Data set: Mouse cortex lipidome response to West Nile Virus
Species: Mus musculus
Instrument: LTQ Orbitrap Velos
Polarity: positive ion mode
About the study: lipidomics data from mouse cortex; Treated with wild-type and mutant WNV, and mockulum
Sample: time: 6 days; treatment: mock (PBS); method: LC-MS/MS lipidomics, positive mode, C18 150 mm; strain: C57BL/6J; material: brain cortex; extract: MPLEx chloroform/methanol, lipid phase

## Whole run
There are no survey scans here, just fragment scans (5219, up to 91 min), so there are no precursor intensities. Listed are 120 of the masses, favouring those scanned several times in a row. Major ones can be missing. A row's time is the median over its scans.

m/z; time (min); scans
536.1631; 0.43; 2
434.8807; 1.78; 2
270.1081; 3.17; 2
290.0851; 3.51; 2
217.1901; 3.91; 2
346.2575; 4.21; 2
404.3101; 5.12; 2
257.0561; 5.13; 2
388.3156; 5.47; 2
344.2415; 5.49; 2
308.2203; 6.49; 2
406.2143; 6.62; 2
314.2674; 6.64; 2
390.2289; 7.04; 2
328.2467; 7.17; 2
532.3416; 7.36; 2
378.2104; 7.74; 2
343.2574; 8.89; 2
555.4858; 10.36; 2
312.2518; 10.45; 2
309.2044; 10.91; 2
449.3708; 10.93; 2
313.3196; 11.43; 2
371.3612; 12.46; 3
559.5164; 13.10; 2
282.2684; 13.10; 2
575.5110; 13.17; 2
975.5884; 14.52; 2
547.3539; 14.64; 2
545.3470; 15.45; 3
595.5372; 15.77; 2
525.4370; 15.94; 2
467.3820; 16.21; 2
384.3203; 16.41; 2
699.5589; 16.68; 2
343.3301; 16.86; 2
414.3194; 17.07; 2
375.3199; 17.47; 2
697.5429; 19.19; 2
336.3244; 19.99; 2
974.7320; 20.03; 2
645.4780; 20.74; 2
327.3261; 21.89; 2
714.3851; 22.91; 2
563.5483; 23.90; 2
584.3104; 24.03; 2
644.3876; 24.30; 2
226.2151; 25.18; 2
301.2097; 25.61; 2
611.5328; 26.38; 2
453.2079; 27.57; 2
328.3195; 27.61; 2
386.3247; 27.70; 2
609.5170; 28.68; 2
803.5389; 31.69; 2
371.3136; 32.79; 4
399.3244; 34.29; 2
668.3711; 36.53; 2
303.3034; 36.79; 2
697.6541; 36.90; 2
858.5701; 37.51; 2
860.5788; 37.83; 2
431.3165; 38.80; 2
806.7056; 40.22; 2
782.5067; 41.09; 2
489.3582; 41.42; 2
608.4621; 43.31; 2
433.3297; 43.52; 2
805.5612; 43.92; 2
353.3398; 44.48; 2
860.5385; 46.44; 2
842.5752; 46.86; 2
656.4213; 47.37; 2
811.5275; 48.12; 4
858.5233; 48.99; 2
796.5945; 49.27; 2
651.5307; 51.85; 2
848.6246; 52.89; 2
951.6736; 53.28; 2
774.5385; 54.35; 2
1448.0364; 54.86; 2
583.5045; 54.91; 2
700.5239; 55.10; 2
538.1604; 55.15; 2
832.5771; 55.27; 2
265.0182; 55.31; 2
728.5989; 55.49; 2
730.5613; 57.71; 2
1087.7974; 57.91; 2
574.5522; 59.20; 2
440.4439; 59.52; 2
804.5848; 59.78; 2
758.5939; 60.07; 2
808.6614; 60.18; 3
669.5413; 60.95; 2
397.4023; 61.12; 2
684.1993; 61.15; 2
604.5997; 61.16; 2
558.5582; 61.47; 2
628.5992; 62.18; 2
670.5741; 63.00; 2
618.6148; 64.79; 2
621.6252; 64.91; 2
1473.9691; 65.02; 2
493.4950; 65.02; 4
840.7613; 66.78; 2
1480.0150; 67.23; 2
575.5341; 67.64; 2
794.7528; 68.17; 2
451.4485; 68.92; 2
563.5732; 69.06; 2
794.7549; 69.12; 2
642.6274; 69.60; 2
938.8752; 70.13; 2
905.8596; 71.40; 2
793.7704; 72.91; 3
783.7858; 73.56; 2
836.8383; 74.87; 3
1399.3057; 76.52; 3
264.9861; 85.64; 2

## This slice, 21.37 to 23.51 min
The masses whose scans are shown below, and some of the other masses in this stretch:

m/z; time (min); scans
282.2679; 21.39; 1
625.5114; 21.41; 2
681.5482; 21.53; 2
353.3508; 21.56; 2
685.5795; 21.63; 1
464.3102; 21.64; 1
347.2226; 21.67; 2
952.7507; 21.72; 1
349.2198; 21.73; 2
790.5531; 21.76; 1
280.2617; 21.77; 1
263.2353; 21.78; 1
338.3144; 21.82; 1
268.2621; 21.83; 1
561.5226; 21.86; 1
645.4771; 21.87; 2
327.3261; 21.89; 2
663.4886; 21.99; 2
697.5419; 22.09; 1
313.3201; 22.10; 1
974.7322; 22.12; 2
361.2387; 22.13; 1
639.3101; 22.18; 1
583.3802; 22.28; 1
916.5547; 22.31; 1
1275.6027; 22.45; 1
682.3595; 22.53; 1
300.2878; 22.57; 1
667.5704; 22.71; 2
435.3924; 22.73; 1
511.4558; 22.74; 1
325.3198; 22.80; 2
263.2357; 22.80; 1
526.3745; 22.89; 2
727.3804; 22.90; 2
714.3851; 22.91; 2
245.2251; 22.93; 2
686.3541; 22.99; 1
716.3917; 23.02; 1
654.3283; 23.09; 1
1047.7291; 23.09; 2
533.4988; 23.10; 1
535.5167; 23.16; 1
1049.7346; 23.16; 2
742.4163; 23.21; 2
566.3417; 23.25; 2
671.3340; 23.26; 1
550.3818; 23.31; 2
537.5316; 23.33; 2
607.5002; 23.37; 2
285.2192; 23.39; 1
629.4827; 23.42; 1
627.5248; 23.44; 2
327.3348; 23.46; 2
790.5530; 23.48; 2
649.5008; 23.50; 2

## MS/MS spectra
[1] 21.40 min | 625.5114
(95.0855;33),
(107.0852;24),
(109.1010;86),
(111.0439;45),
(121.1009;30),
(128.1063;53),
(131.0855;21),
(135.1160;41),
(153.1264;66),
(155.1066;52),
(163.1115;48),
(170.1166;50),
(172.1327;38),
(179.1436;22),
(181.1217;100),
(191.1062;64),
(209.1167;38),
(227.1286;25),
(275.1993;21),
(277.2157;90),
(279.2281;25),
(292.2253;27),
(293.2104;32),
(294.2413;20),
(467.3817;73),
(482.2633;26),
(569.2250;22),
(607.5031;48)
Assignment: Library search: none. Tentative formulas, best first: C36H69N2O6+ 0.68. Top candidate: [M+H]+ of C36H68N2O6. If C36H69N2O6+: assigned ions: 607.5031 C36H67N2O5+, 467.3817 C27H51N2O4+, 294.2413 C18H32NO2+, 293.2104 C18H29O3+, 292.2253 C18H30NO2+, 279.2281 C13H31N2O4+, 277.2157 C18H29O2+, 275.1993 C18H27O2+, 209.1167 C12H17O3+, 191.1062 C12H15O2+, 181.1217 C11H17O2+, 172.1327 C9H18NO2+, 170.1166 C9H16NO2+, 163.1115 C11H15O+, 155.1066 C9H15O2+, 153.1264 C10H17O+, 135.1160 C10H15+, 131.0855 C10H11+, 128.1063 C7H14NO+, 121.1009 C9H13+, 111.0439 C6H7O2+, 109.1010 C8H13+, 107.0852 C8H11+, 95.0855 C7H11+. Mass differences fit H2O to 607.5031.

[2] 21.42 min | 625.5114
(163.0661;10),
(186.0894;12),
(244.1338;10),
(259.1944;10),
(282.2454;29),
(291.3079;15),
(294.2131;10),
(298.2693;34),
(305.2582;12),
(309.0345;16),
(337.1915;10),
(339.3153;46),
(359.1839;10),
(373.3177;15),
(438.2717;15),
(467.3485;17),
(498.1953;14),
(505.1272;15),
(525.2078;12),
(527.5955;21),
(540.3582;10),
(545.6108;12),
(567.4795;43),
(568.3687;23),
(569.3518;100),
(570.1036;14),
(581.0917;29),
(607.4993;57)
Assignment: Best ion formula, uncertain: C36H69N2O6+.

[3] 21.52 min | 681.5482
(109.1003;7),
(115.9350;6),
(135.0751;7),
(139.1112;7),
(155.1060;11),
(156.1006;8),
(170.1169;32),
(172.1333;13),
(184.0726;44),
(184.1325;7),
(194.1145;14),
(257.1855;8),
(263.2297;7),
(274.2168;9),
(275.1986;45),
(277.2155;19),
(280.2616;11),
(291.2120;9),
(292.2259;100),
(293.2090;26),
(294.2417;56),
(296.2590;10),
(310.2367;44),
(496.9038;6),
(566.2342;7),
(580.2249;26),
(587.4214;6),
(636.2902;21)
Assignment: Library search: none. Formula: undetermined. By mass alone: 172.1333 C9H18NO2+, 139.1112 C9H15O+, 109.1003 C8H13+.

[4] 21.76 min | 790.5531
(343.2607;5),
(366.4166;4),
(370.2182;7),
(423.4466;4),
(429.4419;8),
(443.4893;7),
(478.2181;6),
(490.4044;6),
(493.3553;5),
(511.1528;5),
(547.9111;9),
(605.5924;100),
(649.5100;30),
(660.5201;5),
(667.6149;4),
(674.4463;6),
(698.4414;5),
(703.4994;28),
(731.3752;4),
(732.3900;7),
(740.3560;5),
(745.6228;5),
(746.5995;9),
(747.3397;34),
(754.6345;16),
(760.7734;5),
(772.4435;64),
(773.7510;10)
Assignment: Best ion formula, uncertain: C42H81NO10P+. This scan alone may not settle the call.

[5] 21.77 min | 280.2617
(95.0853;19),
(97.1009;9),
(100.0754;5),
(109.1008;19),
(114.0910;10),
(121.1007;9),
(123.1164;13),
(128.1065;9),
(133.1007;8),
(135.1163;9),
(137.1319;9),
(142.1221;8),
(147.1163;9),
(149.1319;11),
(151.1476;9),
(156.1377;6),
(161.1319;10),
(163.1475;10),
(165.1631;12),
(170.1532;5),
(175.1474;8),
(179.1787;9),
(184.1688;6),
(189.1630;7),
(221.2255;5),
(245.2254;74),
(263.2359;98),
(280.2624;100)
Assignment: Composition C18H34NO+; not identified further. (p = 1.00).
Fragment ions:
280.2624 C18H34NO+ (precursor)
263.2359 C18H31O+ (NH3 lost)
245.2254 C18H29+ (H2O + NH3 lost)
221.2255 C16H29+ (C2H5NO lost)
184.1688 C11H22NO+ (C7H12 lost)
179.1787 C13H23+ (C5H11NO lost)
170.1532 C10H20NO+ (C8H14 lost)
165.1631 C12H21+ (C6H13NO lost)
163.1475 C12H19+ (C6H15NO lost)
156.1377 C9H18NO+ (C9H16 lost)
151.1476 C11H19+ (C7H15NO lost)
149.1319 C11H17+ (C7H17NO lost)
147.1163 C11H15+
142.1221 C8H16NO+ (C10H18 lost)
137.1319 C10H17+ (C8H17NO lost)
135.1163 C10H15+ (C8H19NO lost)
133.1007 C10H13+
128.1065 C7H14NO+ (C11H20 lost)
123.1164 C9H15+ (C9H19NO lost)
121.1007 C9H13+ (C9H21NO lost)
114.0910 C6H12NO+ (C12H22 lost)
109.1008 C8H13+ (C10H21NO lost)
100.0754 C5H10NO+ (C13H24 lost)
97.1009 C7H13+ (C11H21NO lost)
95.0853 C7H11+ (C11H23NO lost)

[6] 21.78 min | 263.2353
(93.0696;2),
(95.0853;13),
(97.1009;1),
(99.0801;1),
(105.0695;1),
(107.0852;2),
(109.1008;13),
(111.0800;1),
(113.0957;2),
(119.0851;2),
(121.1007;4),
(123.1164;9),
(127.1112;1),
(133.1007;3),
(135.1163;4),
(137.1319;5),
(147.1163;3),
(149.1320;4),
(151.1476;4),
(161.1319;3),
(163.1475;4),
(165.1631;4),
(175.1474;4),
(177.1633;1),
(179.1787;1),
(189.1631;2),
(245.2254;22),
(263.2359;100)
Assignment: Composition C18H31O+; not identified further. (p = 1.00). Class: Fatty Acyls.
Fragment ions:
263.2359 C18H31O+ (precursor)
245.2254 C18H29+ (H2O lost)
189.1631 C14H21+ (C4H10O lost)
179.1787 C13H23+ (C5H8O lost)
177.1633 C13H21+ (C5H10O lost)
175.1474 C13H19+ (C5H12O lost)
165.1631 C12H21+ (C6H10O lost)
163.1475 C12H19+ (C6H12O lost)
161.1319 C12H17+ (C6H14O lost)
151.1476 C11H19+ (C7H12O lost)
149.1320 C11H17+ (C7H14O lost)
147.1163 C11H15+ (C7H16O lost)
137.1319 C10H17+ (C8H14O lost)
135.1163 C10H15+ (C8H16O lost)
133.1007 C10H13+ (C8H18O lost)
127.1112 C8H15O+ (C10H16 lost)
123.1164 C9H15+ (C9H16O lost)
121.1007 C9H13+ (C9H18O lost)
119.0851 C9H11+ (C9H20O lost)
113.0957 C7H13O+ (C11H18 lost)
111.0800 C7H11O+ (C11H20 lost)
109.1008 C8H13+ (C10H18O lost)
107.0852 C8H11+ (C10H20O lost)
105.0695 C8H9+ (C10H22O lost)
99.0801 C6H11O+ (C12H20 lost)
97.1009 C7H13+ (C11H18O lost)
95.0853 C7H11+ (C11H20O lost)
93.0696 C7H9+ (C11H22O lost)

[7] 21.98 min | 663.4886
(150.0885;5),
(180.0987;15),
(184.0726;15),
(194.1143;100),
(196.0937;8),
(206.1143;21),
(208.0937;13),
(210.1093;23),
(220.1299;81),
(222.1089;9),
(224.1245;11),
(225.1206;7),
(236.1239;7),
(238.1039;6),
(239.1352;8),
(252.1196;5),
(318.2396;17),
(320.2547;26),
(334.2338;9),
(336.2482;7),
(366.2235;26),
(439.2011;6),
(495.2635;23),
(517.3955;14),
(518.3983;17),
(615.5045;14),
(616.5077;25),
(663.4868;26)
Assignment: Best ion formula, uncertain: C36H68N2NaO7+. The call may need more than this one scan. (p = 0.74).
Ranked candidates for C36H68N2O7 [M+Na]+:
19% CC(C)CCCCCCCCCCCC(=O)OC(CCCCCCCCCCC(C)C)CC(=O)NCC(=O)NC(CO)C(=O)O
4% Topostin D (D640), CCCCCCCCCCCCCC(CC(=O)NCC(=O)NC(CO)C(=O)O)OC(=O)CCCCCCCCCCCC(C)C
3% NAGlySer 15:0/16:0, CCCCCCCCCCCCCCC(=O)OC(CCCCCCCC)CCCCCCC(=O)NCC(=O)NC(CO)C(=O)O
3% CC(C)CCCCCCCCCCCC(CC(=O)NCC(=O)NC(CO)C(=O)O)OC(=O)CCCCCCCCCCC(C)C (in silico)
71% other
Fragment ions:
663.4868 C36H68N2NaO7+ (precursor)
517.3955 C29H54N2NaO4+ (C7H14O3 lost)
366.2235 C18H33NNaO5+
334.2338 C18H33NNaO3+
320.2547 C18H35NNaO2+
318.2396 C18H33NNaO2+
252.1196 C11H19NNaO4+
239.1352 C10H20N2NaO3+
238.1039 C10H17NNaO4+
225.1206 C9H18N2NaO3+
224.1245 C10H19NNaO3+
222.1089 C10H17NNaO3+
220.1299 C11H19NNaO2+
210.1093 C9H17NNaO3+
208.0937 C9H15NNaO3+
206.1143 C10H17NNaO2+
196.0937 C8H15NNaO3+
194.1143 C9H17NNaO2+
180.0987 C8H15NNaO2+
150.0885 C7H13NNaO+

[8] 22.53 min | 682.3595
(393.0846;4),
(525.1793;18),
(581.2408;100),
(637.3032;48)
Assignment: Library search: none. Tentative formulas, best first: C31H56NO15+ 0.40. Mass differences fit C2H7N to 637.3032.

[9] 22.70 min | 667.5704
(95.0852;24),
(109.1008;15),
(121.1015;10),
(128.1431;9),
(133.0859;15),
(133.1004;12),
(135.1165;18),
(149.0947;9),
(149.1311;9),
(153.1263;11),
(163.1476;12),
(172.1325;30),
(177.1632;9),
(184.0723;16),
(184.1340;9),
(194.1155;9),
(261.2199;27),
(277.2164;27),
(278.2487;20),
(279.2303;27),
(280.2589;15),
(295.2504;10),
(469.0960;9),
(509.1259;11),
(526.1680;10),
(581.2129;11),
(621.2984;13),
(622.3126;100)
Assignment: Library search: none. Formula: undetermined. By mass alone: 163.1476 C12H19+, 135.1165 C10H15+, 133.1004 C10H13+, 133.0859 C6H13O3+, 128.1431 C8H18N+, 121.1015 C9H13+, 109.1008 C8H13+, 95.0852 C7H11+.

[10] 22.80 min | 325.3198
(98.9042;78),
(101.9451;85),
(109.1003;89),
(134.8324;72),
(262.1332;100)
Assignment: Best ion formula, uncertain: C20H41N2O+. This scan alone may not settle the call.

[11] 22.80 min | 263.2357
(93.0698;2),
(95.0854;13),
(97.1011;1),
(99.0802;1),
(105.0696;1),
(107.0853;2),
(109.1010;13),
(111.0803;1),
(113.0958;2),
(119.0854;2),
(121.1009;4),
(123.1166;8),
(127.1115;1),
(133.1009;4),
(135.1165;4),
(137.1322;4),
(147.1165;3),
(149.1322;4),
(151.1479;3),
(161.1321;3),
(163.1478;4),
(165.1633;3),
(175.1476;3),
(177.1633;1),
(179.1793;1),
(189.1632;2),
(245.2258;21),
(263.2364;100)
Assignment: Composition C18H31O+; not identified further. (p = 1.00). Class: Fatty Acyls.
Fragment ions:
263.2364 C18H31O+ (precursor)
245.2258 C18H29+ (H2O lost)
189.1632 C14H21+ (C4H10O lost)
179.1793 C13H23+ (C5H8O lost)
177.1633 C13H21+ (C5H10O lost)
175.1476 C13H19+ (C5H12O lost)
165.1633 C12H21+ (C6H10O lost)
163.1478 C12H19+ (C6H12O lost)
161.1321 C12H17+ (C6H14O lost)
151.1479 C11H19+ (C7H12O lost)
149.1322 C11H17+ (C7H14O lost)
147.1165 C11H15+ (C7H16O lost)
137.1322 C10H17+ (C8H14O lost)
135.1165 C10H15+ (C8H16O lost)
133.1009 C10H13+ (C8H18O lost)
127.1115 C8H15O+ (C10H16 lost)
123.1166 C9H15+ (C9H16O lost)
121.1009 C9H13+ (C9H18O lost)
119.0854 C9H11+ (C9H20O lost)
113.0958 C7H13O+ (C11H18 lost)
111.0803 C7H11O+ (C11H20 lost)
109.1010 C8H13+ (C10H18O lost)
107.0853 C8H11+ (C10H20O lost)
105.0696 C8H9+ (C10H22O lost)
99.0802 C6H11O+ (C12H20 lost)
97.1011 C7H13+ (C11H18O lost)
95.0854 C7H11+ (C11H20O lost)
93.0698 C7H9+ (C11H22O lost)

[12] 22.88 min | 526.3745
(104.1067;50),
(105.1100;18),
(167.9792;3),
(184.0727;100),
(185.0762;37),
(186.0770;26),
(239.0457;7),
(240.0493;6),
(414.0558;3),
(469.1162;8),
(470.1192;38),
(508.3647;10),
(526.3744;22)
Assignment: Best ion formula, uncertain: C26H55NO7P+. What was isolated is the M+2 isotope of that ion. (p = 0.86)

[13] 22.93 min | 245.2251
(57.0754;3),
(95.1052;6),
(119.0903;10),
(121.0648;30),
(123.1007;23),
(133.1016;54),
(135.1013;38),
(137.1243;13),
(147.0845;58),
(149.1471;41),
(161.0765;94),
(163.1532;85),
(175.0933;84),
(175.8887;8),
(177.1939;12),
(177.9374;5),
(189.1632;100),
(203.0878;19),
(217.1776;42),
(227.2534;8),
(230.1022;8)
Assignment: Best ion formula, uncertain: C18H29+. Much of the strong signal is not assigned to this ion.

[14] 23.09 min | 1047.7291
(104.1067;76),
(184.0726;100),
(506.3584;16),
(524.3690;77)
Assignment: Composition C52H109N2O14P2+; not identified further. (p = 0.99). Class: Glycerophospholipids.
Fragment ions:
506.3584 C26H53NO6P+
184.0726 C5H15NO4P+
104.1067 C5H14NO+

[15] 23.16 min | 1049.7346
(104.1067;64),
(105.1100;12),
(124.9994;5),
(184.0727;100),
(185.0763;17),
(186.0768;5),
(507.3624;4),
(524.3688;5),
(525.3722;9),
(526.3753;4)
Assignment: Composition C52H109N2O14P2+; not identified further. What was isolated is the M+2 isotope of that ion. (p = 0.92)

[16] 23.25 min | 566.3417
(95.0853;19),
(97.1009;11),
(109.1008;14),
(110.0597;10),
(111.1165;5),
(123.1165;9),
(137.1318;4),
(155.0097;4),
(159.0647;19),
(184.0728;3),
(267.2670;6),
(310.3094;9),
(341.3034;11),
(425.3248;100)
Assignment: Composition C27H53NO9P+; not identified further. (p = 1.00). Class: Glycerophospholipids.
Fragment ions:
425.3248 C25H45O5+ (C2H8NO4P lost)
341.3034 C21H41O3+
310.3094 C20H40NO+
267.2670 C18H35O+
159.0647 C7H11O4+
123.1165 C9H15+
111.1165 C8H15+
110.0597 C6H8NO+
109.1008 C8H13+
97.1009 C7H13+
95.0853 C7H11+

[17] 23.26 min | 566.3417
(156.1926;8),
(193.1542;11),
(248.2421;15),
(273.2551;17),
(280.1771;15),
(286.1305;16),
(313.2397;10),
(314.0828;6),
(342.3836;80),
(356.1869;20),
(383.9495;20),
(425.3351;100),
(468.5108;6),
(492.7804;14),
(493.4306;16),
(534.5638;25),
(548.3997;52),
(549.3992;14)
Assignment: Composition C27H53NO9P+; not identified further. This scan alone may not settle the call.

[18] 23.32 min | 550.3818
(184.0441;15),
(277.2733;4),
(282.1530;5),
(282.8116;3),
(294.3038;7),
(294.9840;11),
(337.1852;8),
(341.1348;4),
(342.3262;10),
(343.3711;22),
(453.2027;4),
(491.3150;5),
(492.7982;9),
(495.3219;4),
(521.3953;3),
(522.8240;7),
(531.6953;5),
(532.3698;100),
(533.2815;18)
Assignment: Composition C28H57NO7P+; not identified further. This scan alone may not settle the call.

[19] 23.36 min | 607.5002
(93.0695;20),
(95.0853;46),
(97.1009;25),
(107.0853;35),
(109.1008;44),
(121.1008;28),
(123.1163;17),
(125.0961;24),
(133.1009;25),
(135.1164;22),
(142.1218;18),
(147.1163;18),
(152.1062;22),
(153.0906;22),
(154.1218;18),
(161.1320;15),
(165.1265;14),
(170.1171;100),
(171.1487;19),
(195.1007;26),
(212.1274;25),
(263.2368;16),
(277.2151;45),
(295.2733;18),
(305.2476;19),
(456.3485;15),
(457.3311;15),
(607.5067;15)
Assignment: Ion C36H67N2O5+, likely [M+H]+ of C36H66N2O5; structure open. Another ion of the same compound would help confirm this. (p = 0.72).
Fragment ions:
607.5067 C36H67N2O5+ (precursor)
305.2476 C20H33O2+
295.2733 C18H35N2O+
277.2151 C18H29O2+
263.2368 C18H31O+
212.1274 C11H18NO3+
195.1007 C11H15O3+
171.1487 C9H19N2O+
170.1171 C9H16NO2+
165.1265 C11H17O+
161.1320 C12H17+
154.1218 C9H16NO+
153.0906 C9H13O2+
152.1062 C9H14NO+
147.1163 C11H15+
142.1218 C8H16NO+
135.1164 C10H15+
133.1009 C10H13+
125.0961 C8H13O+
123.1163 C9H15+
121.1008 C9H13+
109.1008 C8H13+
107.0853 C8H11+
97.1009 C7H13+
95.0853 C7H11+
93.0695 C7H9+

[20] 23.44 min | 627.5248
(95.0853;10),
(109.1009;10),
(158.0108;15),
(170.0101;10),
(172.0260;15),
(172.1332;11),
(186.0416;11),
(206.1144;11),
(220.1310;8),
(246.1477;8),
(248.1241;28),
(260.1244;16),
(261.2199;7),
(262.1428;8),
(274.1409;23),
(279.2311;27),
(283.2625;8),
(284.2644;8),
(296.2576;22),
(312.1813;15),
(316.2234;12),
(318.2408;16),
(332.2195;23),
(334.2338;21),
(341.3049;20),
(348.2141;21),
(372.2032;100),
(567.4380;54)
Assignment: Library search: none. Formula: undetermined. By mass alone: 172.1332 C9H18NO2+, 109.1009 C8H13+, 95.0853 C7H11+.

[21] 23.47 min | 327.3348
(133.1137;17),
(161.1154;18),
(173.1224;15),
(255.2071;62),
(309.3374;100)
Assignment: Best ion formula, uncertain: C20H43N2O+. This scan alone may not settle the call.

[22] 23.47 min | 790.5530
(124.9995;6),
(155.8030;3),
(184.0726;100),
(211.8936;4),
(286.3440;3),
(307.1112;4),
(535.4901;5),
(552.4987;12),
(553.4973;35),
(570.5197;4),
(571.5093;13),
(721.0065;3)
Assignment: Likely the lipid PC 34:2;O2 (C42H80NO10P, [M+H]+). (p = 0.71).
Fragment ions:
552.4987 C34H66NO4+
184.0726 C5H15NO4P+
124.9995 C2H6O4P+

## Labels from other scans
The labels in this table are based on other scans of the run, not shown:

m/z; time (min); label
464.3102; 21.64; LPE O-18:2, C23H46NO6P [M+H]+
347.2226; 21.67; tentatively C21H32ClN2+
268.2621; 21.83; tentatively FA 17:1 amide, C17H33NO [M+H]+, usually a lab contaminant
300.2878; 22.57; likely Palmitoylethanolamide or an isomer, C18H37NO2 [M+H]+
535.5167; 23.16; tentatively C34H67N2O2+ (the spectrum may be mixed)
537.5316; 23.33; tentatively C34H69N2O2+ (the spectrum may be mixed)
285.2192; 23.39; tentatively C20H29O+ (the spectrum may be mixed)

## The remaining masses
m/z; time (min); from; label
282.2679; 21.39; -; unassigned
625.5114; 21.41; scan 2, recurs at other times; tentatively C36H69N2O6+ (perhaps background, or a peak's tail)
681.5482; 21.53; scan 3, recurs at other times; unassigned (perhaps background, or a peak's tail)
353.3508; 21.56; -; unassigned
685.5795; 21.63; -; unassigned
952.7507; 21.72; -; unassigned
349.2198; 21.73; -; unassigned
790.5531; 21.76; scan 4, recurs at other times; tentatively C42H81NO10P+ (perhaps background, or a peak's tail)
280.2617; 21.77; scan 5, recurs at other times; C18H34NO+ (perhaps background, or a peak's tail)
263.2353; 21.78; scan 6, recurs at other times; C18H31O+ (perhaps background, or a peak's tail)
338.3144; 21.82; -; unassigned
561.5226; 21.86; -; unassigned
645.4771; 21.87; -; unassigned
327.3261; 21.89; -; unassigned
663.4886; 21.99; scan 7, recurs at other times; tentatively C36H68N2NaO7+ (perhaps background, or a peak's tail)
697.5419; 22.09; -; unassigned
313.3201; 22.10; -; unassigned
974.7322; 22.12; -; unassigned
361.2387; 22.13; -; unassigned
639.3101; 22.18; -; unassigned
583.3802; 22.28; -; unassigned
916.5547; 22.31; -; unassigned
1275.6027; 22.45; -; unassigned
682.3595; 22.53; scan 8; unassigned
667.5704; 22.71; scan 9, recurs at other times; unassigned (perhaps background, or a peak's tail)
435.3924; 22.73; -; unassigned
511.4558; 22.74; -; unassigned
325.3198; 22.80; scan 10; tentatively C20H41N2O+
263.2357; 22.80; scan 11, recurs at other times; C18H31O+ (perhaps background, or a peak's tail)
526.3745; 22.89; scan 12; perhaps an isotope peak of C26H55NO7P+
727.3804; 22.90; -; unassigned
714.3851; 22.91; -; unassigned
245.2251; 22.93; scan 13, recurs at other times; tentatively C18H29+ (the spectrum may be mixed) (perhaps background, or a peak's tail)
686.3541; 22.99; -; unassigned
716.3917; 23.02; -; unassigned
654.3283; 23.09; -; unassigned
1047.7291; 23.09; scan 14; C52H109N2O14P2+
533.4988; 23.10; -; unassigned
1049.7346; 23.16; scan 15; perhaps an isotope peak of C52H109N2O14P2+
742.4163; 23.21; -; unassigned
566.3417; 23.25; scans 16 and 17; C27H53NO9P+
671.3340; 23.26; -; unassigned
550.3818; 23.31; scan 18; probably C28H57NO7P+
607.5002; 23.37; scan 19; probably C36H66N2O5 [M+H]+
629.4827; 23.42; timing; probably [M+Na]+ of the molecule that gives 607.5002 (C36H66N2O5)
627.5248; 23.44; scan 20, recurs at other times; unassigned (perhaps background, or a peak's tail)
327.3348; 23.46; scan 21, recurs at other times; tentatively C20H43N2O+ (perhaps background, or a peak's tail)
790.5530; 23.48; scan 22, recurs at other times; likely PC 34:2;O2, C42H80NO10P [M+H]+ (perhaps background, or a peak's tail)
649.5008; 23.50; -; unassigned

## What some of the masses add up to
- At 23.37 min, 2 masses probably come from one molecule, C36H66N2O5: 607.5002 [M+H]+ and 629.4827 [M+Na]+.